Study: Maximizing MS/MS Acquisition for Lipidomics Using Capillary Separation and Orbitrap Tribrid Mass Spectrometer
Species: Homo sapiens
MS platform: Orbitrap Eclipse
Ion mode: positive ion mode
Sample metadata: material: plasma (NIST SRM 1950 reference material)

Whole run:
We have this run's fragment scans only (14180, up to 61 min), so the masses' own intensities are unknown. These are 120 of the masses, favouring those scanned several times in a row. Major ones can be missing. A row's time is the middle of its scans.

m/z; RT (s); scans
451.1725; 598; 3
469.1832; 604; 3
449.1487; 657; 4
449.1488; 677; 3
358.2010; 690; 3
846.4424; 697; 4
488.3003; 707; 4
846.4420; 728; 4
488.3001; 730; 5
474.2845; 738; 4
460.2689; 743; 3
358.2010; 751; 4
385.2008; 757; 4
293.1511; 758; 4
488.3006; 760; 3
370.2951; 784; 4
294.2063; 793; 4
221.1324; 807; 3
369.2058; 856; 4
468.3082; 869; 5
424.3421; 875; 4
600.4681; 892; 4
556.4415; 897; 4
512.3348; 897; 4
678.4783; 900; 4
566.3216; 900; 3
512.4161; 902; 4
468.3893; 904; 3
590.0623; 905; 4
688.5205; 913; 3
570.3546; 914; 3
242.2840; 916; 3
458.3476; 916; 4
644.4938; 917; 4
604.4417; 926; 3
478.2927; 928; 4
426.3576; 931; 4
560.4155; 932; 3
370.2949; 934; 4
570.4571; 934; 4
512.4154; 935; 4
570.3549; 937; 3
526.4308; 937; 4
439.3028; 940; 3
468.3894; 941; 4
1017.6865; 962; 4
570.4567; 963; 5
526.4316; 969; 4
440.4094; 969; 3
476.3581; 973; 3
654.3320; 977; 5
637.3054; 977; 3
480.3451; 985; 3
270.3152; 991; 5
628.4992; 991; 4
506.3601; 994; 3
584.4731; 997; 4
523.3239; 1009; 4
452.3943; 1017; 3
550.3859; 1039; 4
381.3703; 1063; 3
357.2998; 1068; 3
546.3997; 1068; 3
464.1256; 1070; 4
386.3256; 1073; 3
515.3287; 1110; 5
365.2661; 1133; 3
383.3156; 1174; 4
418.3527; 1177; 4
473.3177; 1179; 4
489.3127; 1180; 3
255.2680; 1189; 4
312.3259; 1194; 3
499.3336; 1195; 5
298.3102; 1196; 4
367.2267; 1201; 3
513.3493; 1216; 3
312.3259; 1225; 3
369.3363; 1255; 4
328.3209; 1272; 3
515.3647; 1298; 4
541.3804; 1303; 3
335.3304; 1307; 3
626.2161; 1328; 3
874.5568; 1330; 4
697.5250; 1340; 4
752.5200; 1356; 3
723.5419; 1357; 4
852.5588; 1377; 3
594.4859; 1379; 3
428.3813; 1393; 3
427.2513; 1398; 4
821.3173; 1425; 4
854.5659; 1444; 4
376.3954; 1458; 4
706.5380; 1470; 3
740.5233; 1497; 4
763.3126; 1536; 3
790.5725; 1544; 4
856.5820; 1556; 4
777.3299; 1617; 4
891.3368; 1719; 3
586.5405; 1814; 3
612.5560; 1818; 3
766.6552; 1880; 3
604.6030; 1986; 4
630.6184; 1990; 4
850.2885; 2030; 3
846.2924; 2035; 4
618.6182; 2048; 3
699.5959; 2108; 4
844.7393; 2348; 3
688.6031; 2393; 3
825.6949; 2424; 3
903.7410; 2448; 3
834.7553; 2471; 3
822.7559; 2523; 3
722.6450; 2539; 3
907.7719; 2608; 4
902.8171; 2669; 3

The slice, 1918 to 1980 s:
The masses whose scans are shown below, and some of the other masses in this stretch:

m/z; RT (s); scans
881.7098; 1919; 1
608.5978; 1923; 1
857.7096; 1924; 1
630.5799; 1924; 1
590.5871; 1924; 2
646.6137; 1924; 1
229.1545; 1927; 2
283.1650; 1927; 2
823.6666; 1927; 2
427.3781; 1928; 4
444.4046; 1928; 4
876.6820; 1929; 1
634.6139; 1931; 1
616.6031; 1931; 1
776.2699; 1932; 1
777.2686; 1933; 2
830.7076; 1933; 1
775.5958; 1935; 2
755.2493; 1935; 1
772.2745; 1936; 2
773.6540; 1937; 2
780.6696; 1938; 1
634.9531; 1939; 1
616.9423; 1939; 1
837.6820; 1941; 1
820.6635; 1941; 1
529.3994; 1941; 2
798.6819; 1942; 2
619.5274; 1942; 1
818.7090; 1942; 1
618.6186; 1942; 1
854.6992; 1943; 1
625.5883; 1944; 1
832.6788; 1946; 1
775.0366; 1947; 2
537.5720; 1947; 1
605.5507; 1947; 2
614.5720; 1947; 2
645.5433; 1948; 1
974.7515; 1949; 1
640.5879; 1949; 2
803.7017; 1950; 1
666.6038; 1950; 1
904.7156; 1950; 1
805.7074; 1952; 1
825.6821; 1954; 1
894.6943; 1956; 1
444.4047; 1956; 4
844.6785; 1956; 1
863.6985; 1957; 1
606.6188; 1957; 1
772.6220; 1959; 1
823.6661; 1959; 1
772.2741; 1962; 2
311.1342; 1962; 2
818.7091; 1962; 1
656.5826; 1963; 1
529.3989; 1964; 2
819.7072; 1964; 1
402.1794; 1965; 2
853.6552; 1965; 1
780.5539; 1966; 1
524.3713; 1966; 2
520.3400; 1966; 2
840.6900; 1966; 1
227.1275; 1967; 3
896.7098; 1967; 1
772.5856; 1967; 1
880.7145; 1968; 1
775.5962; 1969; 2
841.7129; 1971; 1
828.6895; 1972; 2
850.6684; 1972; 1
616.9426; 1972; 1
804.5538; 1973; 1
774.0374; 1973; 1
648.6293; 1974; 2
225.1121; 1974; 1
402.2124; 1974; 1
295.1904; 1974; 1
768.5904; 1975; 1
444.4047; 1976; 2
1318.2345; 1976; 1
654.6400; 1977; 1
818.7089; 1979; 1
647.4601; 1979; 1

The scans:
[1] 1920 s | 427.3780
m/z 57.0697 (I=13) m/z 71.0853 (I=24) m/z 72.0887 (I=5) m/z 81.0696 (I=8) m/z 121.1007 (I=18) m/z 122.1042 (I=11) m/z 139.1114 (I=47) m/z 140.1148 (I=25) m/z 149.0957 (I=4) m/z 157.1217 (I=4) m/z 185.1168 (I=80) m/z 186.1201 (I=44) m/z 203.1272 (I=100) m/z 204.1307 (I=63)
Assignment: Peaks explained: 203.1272 C10H19O4+, 185.1168 C10H17O3+, 139.1114 C9H15O+, 71.0853 C5H11+. Likely formula C26H50O4 ([M+H]+, ion C26H51O4+).
Ranked candidates for C26H50O4 [M+H]+: bis (2ethylhexyl) sebacate, CCCCC(CC)COC(=O)CCCCCCCCC(=O)OCC(CC)CCCC: 0.10; Dioctyl sebacate, CCCCCCCCOC(=O)CCCCCCCCC(=O)OCCCCCCCC: 0.10; bis(6-methylheptyl) decanedioate, CC(C)CCCCCOC(=O)CCCCCCCCC(=O)OCCCCCC(C)C: 0.03; not listed: 0.77

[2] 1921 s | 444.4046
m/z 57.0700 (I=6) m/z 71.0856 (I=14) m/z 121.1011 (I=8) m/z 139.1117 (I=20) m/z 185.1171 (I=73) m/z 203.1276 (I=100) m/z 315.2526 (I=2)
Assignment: Peaks explained: 203.1276 C10H19O4+, 185.1171 C10H17O3+, 139.1117 C9H15O+. The ion is C26H54NO4+.

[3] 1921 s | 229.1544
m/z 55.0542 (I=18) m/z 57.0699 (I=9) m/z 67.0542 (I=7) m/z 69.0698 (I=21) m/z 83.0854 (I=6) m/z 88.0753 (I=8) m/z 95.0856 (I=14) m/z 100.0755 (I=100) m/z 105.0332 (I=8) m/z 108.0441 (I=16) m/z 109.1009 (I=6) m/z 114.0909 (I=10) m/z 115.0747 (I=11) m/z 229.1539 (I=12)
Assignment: Fragments: 108.0441 C6H6NO+, 100.0755 C5H10NO+, 69.0698 C5H9+, 55.0542 C4H7+. Best ion formula, uncertain: C11H21N2O3+.

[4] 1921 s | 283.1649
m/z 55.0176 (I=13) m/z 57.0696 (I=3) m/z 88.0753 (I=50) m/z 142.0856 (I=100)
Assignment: Peaks explained: 142.0856 C7H12NO2+, 88.0753 C4H10NO+. Best ion formula, uncertain: C14H23N2O4+.

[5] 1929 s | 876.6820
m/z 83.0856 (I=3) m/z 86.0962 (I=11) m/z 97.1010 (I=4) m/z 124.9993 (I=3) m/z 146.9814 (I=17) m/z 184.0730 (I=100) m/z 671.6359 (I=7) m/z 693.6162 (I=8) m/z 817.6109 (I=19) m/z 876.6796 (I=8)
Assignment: Probably PC O-44:6, C52H94NO7P, as [M+H]+. A better scan would help confirm this.

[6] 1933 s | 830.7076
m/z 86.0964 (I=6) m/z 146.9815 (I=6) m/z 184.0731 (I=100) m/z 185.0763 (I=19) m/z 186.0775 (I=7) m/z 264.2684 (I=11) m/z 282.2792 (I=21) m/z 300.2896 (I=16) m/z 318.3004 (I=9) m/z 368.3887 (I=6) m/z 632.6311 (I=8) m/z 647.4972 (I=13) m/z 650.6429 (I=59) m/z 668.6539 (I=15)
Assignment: Precursor loses C6H10O5 to 668.6539, C6H12O6 to 650.6429. Small ions: 86.0964 C5H12N+. No confident formula. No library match.

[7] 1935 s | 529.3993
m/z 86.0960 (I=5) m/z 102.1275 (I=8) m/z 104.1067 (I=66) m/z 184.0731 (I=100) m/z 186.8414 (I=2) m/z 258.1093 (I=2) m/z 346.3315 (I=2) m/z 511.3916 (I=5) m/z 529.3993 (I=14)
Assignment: Candidate ion formulas, none certain: C32H53N2O4+, score 0.90. If C32H53N2O4+: fragments: 104.1067 C5H14NO+, 102.1275 C6H16N+, 86.0960 C5H12N+. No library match.

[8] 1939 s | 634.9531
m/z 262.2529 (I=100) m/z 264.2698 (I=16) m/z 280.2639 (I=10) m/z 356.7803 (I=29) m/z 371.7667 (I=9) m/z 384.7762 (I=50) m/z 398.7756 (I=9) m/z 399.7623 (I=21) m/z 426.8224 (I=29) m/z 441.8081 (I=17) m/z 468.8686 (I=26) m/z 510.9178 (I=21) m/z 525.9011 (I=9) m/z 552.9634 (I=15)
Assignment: Likely inorganic or metal-containing ion.

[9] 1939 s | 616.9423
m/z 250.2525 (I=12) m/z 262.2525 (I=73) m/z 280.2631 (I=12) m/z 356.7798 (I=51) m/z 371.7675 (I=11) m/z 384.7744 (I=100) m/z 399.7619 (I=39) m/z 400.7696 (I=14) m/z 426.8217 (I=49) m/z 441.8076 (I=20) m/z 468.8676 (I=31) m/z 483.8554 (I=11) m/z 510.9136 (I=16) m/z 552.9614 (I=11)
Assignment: Likely inorganic or metal-containing ion.

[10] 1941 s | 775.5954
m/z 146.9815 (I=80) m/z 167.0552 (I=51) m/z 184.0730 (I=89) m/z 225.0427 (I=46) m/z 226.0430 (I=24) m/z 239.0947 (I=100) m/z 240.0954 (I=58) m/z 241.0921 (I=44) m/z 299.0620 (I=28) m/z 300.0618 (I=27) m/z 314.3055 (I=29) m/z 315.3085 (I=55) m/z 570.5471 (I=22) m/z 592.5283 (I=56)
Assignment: Best ion formula, uncertain: C42H84N2O8P+. A better scan would help confirm this.

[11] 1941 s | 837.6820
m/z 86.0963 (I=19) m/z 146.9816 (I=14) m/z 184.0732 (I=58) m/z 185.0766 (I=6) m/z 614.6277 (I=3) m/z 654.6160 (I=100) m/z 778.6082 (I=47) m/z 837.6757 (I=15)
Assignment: Precursor loses C3H9N to 778.6082. Assigned ions: 778.6082 C44H86NNaO6P+, 146.9816 C2H5NaO4P+, 86.0963 C5H12N+. Probably SM 42:1;O2, C47H95N2O6P, as [M+Na]+.

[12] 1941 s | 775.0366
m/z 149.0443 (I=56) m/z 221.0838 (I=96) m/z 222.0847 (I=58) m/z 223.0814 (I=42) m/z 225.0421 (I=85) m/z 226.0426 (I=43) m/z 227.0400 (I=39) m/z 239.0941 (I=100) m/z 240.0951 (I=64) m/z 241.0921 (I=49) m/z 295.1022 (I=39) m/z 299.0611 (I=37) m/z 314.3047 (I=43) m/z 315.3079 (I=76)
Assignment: Small ions: 149.0443 C5H9O5+. No confident formula. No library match.

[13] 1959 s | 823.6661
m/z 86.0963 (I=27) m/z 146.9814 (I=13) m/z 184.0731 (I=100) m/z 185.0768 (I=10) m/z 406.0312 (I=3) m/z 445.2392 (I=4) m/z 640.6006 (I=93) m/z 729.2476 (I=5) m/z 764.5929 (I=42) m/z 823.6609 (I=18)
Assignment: Assigned product ions: 764.5929 C43H84NNaO6P+, 86.0963 C5H12N+. The ion is C46H93N2NaO6P+.

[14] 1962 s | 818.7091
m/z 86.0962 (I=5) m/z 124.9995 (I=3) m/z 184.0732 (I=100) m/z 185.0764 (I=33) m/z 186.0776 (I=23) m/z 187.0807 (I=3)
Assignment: Probably SM 41:1;O2, C46H93N2O6P, as [M+NH4]+. Another ion of the same compound would help confirm this.

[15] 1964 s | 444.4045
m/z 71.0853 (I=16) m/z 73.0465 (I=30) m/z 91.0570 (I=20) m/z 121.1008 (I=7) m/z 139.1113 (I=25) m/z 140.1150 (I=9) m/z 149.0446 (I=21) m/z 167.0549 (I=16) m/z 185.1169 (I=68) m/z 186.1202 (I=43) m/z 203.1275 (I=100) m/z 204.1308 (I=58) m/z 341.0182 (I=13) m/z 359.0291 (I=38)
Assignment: Assigned product ions: 203.1275 C10H19O4+, 185.1169 C10H17O3+, 139.1113 C9H15O+, 121.1008 C9H13+, 71.0853 C5H11+. Likely formula C26H50O4 ([M+NH4]+, ion C26H54NO4+). Much of the strong signal is not assigned to this ion.

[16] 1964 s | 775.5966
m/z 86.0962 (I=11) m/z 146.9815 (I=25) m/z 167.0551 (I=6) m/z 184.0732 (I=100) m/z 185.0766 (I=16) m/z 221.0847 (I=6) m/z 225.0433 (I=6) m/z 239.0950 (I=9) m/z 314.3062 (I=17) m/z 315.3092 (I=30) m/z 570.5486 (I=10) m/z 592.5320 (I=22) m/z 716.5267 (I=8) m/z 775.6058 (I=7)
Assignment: A weak lead: PC 34:2, C42H80NO8P, [M+NH4]+.

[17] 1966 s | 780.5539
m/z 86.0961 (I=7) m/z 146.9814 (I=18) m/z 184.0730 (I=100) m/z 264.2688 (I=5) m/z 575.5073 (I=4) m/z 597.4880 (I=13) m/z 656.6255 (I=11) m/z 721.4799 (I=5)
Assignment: Fragments: 597.4880 C39H65O4+, 264.2688 C18H34N+, 146.9814 C2H5NaO4P+, 86.0961 C5H12N+. Best ion formula, uncertain: C42H80NNaO8P+. Likely class: Glycerophospholipids.

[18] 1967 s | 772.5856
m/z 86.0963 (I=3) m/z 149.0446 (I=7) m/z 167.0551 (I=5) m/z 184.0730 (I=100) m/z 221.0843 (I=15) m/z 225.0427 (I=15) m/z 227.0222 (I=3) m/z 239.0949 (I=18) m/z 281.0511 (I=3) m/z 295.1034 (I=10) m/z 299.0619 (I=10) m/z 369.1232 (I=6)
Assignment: Assigned ions: 184.0730 C5H15NO4P+, 149.0446 C5H9O5+. Best ion formula, uncertain: C43H83NO8P+.

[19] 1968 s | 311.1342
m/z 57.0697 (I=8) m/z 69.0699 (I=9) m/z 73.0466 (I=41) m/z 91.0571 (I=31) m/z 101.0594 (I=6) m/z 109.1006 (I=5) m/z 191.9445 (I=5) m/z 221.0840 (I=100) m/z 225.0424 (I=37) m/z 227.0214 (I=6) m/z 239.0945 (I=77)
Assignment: Likely siloxane background ion.

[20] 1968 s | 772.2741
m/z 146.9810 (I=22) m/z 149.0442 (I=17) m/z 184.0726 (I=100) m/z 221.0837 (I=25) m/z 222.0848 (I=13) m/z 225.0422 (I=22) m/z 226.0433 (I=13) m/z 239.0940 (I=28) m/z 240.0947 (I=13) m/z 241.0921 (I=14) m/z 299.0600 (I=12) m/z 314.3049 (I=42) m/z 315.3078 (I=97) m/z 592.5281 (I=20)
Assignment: Small ions: 149.0442 C5H9O5+. No confident formula. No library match.

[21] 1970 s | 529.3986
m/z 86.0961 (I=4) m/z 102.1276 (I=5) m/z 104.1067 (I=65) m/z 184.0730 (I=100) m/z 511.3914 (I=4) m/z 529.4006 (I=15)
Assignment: Small ions: 104.1067 C5H14NO+, 102.1276 C6H16N+. Candidate ion formulas, none certain: C32H53N2O4+, score 0.43. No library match.

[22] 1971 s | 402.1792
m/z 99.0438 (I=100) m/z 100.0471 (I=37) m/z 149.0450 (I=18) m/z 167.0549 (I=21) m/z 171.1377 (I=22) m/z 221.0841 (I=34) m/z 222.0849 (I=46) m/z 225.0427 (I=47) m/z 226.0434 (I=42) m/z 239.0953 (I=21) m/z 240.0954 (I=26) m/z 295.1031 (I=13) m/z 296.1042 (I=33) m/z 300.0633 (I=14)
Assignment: Small ions: 171.1377 C10H19O2+, 99.0438 C5H7O2+. No confident formula. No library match.

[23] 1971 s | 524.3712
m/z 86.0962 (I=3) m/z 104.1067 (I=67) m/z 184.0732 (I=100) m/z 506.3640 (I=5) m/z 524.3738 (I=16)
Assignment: Peaks explained: 184.0732 C5H15NO4P+, 104.1067 C5H14NO+. Fragments are those of a lysophosphatidylcholine. Mass fits LPC 18:0, C26H54NO7P, as [M+H]+. Branching and the place of the chain on the backbone are not determined.

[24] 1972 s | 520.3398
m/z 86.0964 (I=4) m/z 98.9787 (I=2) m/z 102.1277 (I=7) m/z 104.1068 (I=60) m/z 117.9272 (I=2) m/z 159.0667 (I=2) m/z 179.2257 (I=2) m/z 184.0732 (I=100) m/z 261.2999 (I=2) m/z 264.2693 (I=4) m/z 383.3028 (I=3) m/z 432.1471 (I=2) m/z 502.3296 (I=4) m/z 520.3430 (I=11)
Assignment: Peaks explained: 184.0732 C5H15NO4P+, 104.1068 C5H14NO+, 102.1277 C6H16N+. Level 3: LPC 18:2 | C26H50NO7P | [M+H]+. Double-bond position and branching are not determined.

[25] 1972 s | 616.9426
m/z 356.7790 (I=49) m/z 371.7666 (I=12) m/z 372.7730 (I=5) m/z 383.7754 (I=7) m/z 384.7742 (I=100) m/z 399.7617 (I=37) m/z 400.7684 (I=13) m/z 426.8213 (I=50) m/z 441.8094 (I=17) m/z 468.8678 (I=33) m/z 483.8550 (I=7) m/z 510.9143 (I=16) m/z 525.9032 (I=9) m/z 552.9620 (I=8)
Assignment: Likely inorganic or metal-containing ion.

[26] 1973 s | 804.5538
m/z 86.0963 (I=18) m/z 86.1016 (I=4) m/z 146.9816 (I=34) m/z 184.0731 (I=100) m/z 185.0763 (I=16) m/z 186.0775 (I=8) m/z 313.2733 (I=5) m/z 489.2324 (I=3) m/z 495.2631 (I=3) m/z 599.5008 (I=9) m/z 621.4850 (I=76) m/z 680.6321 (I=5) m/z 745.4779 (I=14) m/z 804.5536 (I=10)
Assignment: Precursor loses C3H9N to 745.4779. Fragment formulas: 146.9816 C2H5NaO4P+, 86.0963 C5H12N+. Best ion formula, uncertain: C44H80NNaO8P+. Likely class: Glycerophospholipids.

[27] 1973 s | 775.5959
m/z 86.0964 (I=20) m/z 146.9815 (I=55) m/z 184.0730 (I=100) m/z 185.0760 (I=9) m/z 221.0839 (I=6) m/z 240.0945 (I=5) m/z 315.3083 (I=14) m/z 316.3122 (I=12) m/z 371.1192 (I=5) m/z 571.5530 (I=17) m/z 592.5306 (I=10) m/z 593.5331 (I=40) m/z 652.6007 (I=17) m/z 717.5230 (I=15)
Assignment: Likely formula C42H80NO8P ([M+NH4]+, ion C42H84N2O8P+).

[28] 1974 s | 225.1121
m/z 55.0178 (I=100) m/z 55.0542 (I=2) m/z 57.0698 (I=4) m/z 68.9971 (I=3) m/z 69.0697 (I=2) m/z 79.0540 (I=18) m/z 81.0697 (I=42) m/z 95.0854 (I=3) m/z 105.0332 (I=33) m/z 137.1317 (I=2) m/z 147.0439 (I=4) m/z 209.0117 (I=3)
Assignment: Fragments: 105.0332 C7H5O+, 81.0697 C6H9+, 79.0540 C6H7+, 55.0178 C3H3O+. The ion is C12H17O4+.

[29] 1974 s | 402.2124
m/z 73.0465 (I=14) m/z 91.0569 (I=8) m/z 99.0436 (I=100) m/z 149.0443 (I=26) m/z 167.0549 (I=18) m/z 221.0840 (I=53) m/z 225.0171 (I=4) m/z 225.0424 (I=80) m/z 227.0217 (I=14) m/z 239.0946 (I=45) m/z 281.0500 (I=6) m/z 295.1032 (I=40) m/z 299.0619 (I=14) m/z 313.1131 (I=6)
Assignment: Likely siloxane background ion.

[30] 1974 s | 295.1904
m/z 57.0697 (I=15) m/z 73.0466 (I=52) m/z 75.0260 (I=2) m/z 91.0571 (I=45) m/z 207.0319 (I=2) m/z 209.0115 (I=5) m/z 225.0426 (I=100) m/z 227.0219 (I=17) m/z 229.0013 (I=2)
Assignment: Likely siloxane background ion.

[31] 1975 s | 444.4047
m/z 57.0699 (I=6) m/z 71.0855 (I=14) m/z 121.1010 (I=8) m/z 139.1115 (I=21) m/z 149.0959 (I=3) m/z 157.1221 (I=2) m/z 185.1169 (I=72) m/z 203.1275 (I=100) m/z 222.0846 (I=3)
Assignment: Fragment formulas: 203.1275 C10H19O4+, 185.1169 C10H17O3+, 139.1115 C9H15O+, 121.1010 C9H13+, 71.0855 C5H11+, 57.0699 C4H9+. The ion is C26H54NO4+. Likely class: Fatty Acyls.

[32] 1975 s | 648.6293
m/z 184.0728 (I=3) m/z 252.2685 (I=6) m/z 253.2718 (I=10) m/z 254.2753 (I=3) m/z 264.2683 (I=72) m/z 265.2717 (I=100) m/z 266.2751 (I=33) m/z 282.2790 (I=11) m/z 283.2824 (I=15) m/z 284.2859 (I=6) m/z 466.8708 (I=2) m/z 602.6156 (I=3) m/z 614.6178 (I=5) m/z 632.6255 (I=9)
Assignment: Fragments: 282.2790 C18H36NO+, 264.2683 C18H34N+. The fragments point to ceramide: Cer 18:1;O2/24:1, C42H81NO3, [M+H]+. Double-bond positions are not determined.

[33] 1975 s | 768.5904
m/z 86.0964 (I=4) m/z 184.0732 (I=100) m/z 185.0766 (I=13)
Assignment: Fragments: 184.0732 C5H15NO4P+, 86.0964 C5H12N+. Level 3: PC O-36:4 | C44H82NO7P | [M+H]+. Only the total of carbons and double bonds is known.

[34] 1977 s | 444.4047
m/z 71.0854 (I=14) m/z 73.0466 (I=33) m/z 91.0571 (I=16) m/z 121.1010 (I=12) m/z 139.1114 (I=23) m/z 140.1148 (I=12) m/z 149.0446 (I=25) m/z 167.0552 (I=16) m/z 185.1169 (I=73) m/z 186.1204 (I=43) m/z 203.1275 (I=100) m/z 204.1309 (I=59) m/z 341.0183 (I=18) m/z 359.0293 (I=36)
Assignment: Assigned ions: 203.1275 C10H19O4+, 185.1169 C10H17O3+, 139.1114 C9H15O+, 71.0854 C5H11+. Likely formula C26H50O4 ([M+NH4]+, ion C26H54NO4+). Much of the strong signal is not assigned to this ion.

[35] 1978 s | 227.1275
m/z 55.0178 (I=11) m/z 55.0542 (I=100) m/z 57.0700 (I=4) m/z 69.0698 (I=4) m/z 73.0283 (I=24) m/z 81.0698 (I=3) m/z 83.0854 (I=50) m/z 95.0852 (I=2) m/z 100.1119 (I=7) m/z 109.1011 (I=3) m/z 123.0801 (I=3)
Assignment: Assigned product ions: 83.0854 C6H11+, 73.0283 C3H5O2+, 69.0698 C5H9+, 55.0542 C4H7+, 55.0178 C3H3O+. Likely formula C12H18O4 ([M+H]+, ion C12H19O4+).
Ranked candidates for C12H18O4 [M+H]+: 1,6-Bis(acryloyloxy)hexane, C=CC(=O)OCCCCCCOC(=O)C=C: 0.49; (3-methyl-5-prop-2-enoyloxypentyl) prop-2-enoate, C=CC(=O)OCCC(C)CCOC(=O)C=C: 0.07; 2-prop-2-enoyloxyhexyl prop-2-enoate, C=CC(=O)OCC(CCCC)OC(=O)C=C: 0.04; 5-prop-2-enoyloxyhexyl prop-2-enoate, C=CC(=O)OCCCCC(C)OC(=O)C=C: 0.04; not listed: 0.36

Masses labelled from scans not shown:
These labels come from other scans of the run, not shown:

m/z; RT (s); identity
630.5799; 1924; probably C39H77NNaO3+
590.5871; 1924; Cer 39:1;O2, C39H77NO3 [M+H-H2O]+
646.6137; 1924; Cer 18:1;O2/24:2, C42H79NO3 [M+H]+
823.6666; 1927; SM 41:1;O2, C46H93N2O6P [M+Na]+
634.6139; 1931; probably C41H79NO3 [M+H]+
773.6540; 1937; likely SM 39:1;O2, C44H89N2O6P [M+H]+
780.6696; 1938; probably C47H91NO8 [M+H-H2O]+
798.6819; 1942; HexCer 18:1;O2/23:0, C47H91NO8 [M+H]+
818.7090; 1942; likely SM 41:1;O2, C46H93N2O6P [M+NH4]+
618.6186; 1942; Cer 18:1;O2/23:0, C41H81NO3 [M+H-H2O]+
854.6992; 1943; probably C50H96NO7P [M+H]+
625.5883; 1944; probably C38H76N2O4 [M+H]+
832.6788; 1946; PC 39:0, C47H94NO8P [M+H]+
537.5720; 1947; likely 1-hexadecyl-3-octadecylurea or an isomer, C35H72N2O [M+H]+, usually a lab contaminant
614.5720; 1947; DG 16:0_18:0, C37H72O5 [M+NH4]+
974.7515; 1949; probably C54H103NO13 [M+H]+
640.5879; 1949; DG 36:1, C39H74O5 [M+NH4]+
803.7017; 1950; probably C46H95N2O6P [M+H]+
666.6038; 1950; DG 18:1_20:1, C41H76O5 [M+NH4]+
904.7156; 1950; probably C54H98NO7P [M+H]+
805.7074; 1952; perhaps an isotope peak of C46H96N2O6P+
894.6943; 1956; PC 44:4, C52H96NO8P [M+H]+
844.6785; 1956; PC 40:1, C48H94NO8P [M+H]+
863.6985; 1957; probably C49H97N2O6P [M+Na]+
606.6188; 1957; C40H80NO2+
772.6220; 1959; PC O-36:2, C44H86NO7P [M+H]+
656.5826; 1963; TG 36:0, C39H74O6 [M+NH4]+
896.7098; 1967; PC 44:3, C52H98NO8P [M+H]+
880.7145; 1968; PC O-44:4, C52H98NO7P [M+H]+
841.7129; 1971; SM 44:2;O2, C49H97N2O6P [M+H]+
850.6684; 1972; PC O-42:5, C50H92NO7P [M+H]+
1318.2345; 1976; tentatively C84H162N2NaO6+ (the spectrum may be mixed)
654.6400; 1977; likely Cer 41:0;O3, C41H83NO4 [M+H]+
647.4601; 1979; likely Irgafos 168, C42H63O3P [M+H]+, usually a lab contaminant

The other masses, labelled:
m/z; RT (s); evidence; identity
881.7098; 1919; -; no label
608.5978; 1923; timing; probably [M+H]+ of the molecule that gives 590.5871 (Cer 39:1;O2)
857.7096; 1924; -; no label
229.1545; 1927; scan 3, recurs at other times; tentatively C11H21N2O3+ (perhaps background, or a peak's tail)
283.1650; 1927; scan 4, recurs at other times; tentatively C14H23N2O4+ (perhaps background, or a peak's tail)
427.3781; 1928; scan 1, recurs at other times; probably C26H50O4 [M+H]+ (perhaps background, or a peak's tail)
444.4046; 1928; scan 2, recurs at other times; C26H54NO4+ (perhaps background, or a peak's tail)
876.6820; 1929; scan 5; likely PC O-44:6, C52H94NO7P [M+H]+
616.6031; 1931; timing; probably [M+H-H2O]+ of the molecule that gives 634.6139 (C41H79NO3)
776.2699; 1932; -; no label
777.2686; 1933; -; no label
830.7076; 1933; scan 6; no label
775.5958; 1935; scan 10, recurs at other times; tentatively C42H84N2O8P+ (perhaps background, or a peak's tail)
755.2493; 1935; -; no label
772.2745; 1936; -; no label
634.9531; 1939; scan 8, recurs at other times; probably an inorganic or metal-containing ion (perhaps background, or a peak's tail)
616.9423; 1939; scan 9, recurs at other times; probably an inorganic or metal-containing ion (perhaps background, or a peak's tail)
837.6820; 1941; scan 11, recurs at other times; likely SM 42:1;O2, C47H95N2O6P [M+Na]+ (perhaps background, or a peak's tail)
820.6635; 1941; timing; probably [M+Na]+ of the molecule that gives 798.6819 (HexCer 18:1;O2/23:0)
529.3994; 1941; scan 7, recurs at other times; no label (perhaps background, or a peak's tail)
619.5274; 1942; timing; probably [M+Na]+ of the molecule that gives 614.5720 (DG 16:0_18:0)
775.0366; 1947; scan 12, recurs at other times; no label (perhaps background, or a peak's tail)
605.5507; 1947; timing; probably [M+H-H2O]+ of the molecule that gives 640.5879 (DG 36:1)
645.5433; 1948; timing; probably [M+Na]+ of the molecule that gives 640.5879 (DG 36:1)
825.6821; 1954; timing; probably [M+Na]+ of the molecule that gives 803.7017 (C46H95N2O6P)
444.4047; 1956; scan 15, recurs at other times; probably C26H50O4 [M+NH4]+ (the spectrum may be mixed) (perhaps background, or a peak's tail)
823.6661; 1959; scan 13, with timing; probably [M+Na]+ of the molecule that gives 818.7091 (likely SM 41:1;O2)
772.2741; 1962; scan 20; no label
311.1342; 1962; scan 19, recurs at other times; probably a siloxane background ion (perhaps background, or a peak's tail)
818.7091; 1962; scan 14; likely SM 41:1;O2, C46H93N2O6P [M+NH4]+
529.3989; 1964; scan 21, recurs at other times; no label (perhaps background, or a peak's tail)
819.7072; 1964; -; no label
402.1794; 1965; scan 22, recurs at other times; no label (perhaps background, or a peak's tail)
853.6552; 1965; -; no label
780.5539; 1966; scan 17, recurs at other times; tentatively C42H80NNaO8P+ (perhaps background, or a peak's tail)
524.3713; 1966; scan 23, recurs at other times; LPC 18:0, C26H54NO7P [M+H]+ (perhaps background, or a peak's tail)
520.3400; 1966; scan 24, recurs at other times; LPC 18:2, C26H50NO7P [M+H]+ (perhaps background, or a peak's tail)
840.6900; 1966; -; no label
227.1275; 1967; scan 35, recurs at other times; probably C12H18O4 [M+H]+ (perhaps background, or a peak's tail)
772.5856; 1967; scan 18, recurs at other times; tentatively C43H83NO8P+ (perhaps background, or a peak's tail)
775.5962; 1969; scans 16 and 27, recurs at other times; tentatively PC 34:2, C42H80NO8P [M+NH4]+ (perhaps background, or a peak's tail)
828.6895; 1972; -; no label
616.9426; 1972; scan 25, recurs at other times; probably an inorganic or metal-containing ion (perhaps background, or a peak's tail)
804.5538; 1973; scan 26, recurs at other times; tentatively C44H80NNaO8P+ (perhaps background, or a peak's tail)
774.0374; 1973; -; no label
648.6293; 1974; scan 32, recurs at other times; Cer 18:1;O2/24:1, C42H81NO3 [M+H]+ (perhaps background, or a peak's tail)
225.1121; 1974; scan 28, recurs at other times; C12H17O4+ (perhaps background, or a peak's tail)
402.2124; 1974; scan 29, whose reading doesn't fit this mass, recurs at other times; no label (perhaps background, or a peak's tail)
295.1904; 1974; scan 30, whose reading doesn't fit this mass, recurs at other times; no label (perhaps background, or a peak's tail)
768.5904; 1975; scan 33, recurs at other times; PC O-36:4, C44H82NO7P [M+H]+ (perhaps background, or a peak's tail)
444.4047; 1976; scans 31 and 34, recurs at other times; probably C26H50O4 [M+NH4]+ (the spectrum may be mixed) (perhaps background, or a peak's tail)
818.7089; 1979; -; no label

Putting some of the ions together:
- At 1924 s, 2 masses probably come from one molecule, Cer 39:1;O2 (C39H77NO3): 590.5871 [M+H-H2O]+ and 608.5978 [M+H]+.
- At 1931 s, 2 masses probably come from one molecule, C41H79NO3: 634.6139 [M+H]+ and 616.6031 [M+H-H2O]+.
- At 1942 s, 2 masses probably come from one molecule, HexCer 18:1;O2/23:0 (C47H91NO8): 798.6819 [M+H]+ and 820.6635 [M+Na]+.
- At 1947 s, 2 masses probably come from one molecule, DG 16:0_18:0 (C37H72O5): 614.5720 [M+NH4]+ and 619.5274 [M+Na]+.
- At 1949 s, 3 masses probably come from one molecule, DG 36:1 (C39H74O5): 640.5879 [M+NH4]+, 645.5433 [M+Na]+ and 605.5507 [M+H-H2O]+.
- At 1950 s, 2 masses probably come from one molecule, C46H95N2O6P: 803.7017 [M+H]+ and 825.6821 [M+Na]+.
- At 1962 s, 2 masses probably come from one molecule, likely SM 41:1;O2 (C46H93N2O6P): 818.7091 [M+NH4]+ and 823.6661 [M+Na]+.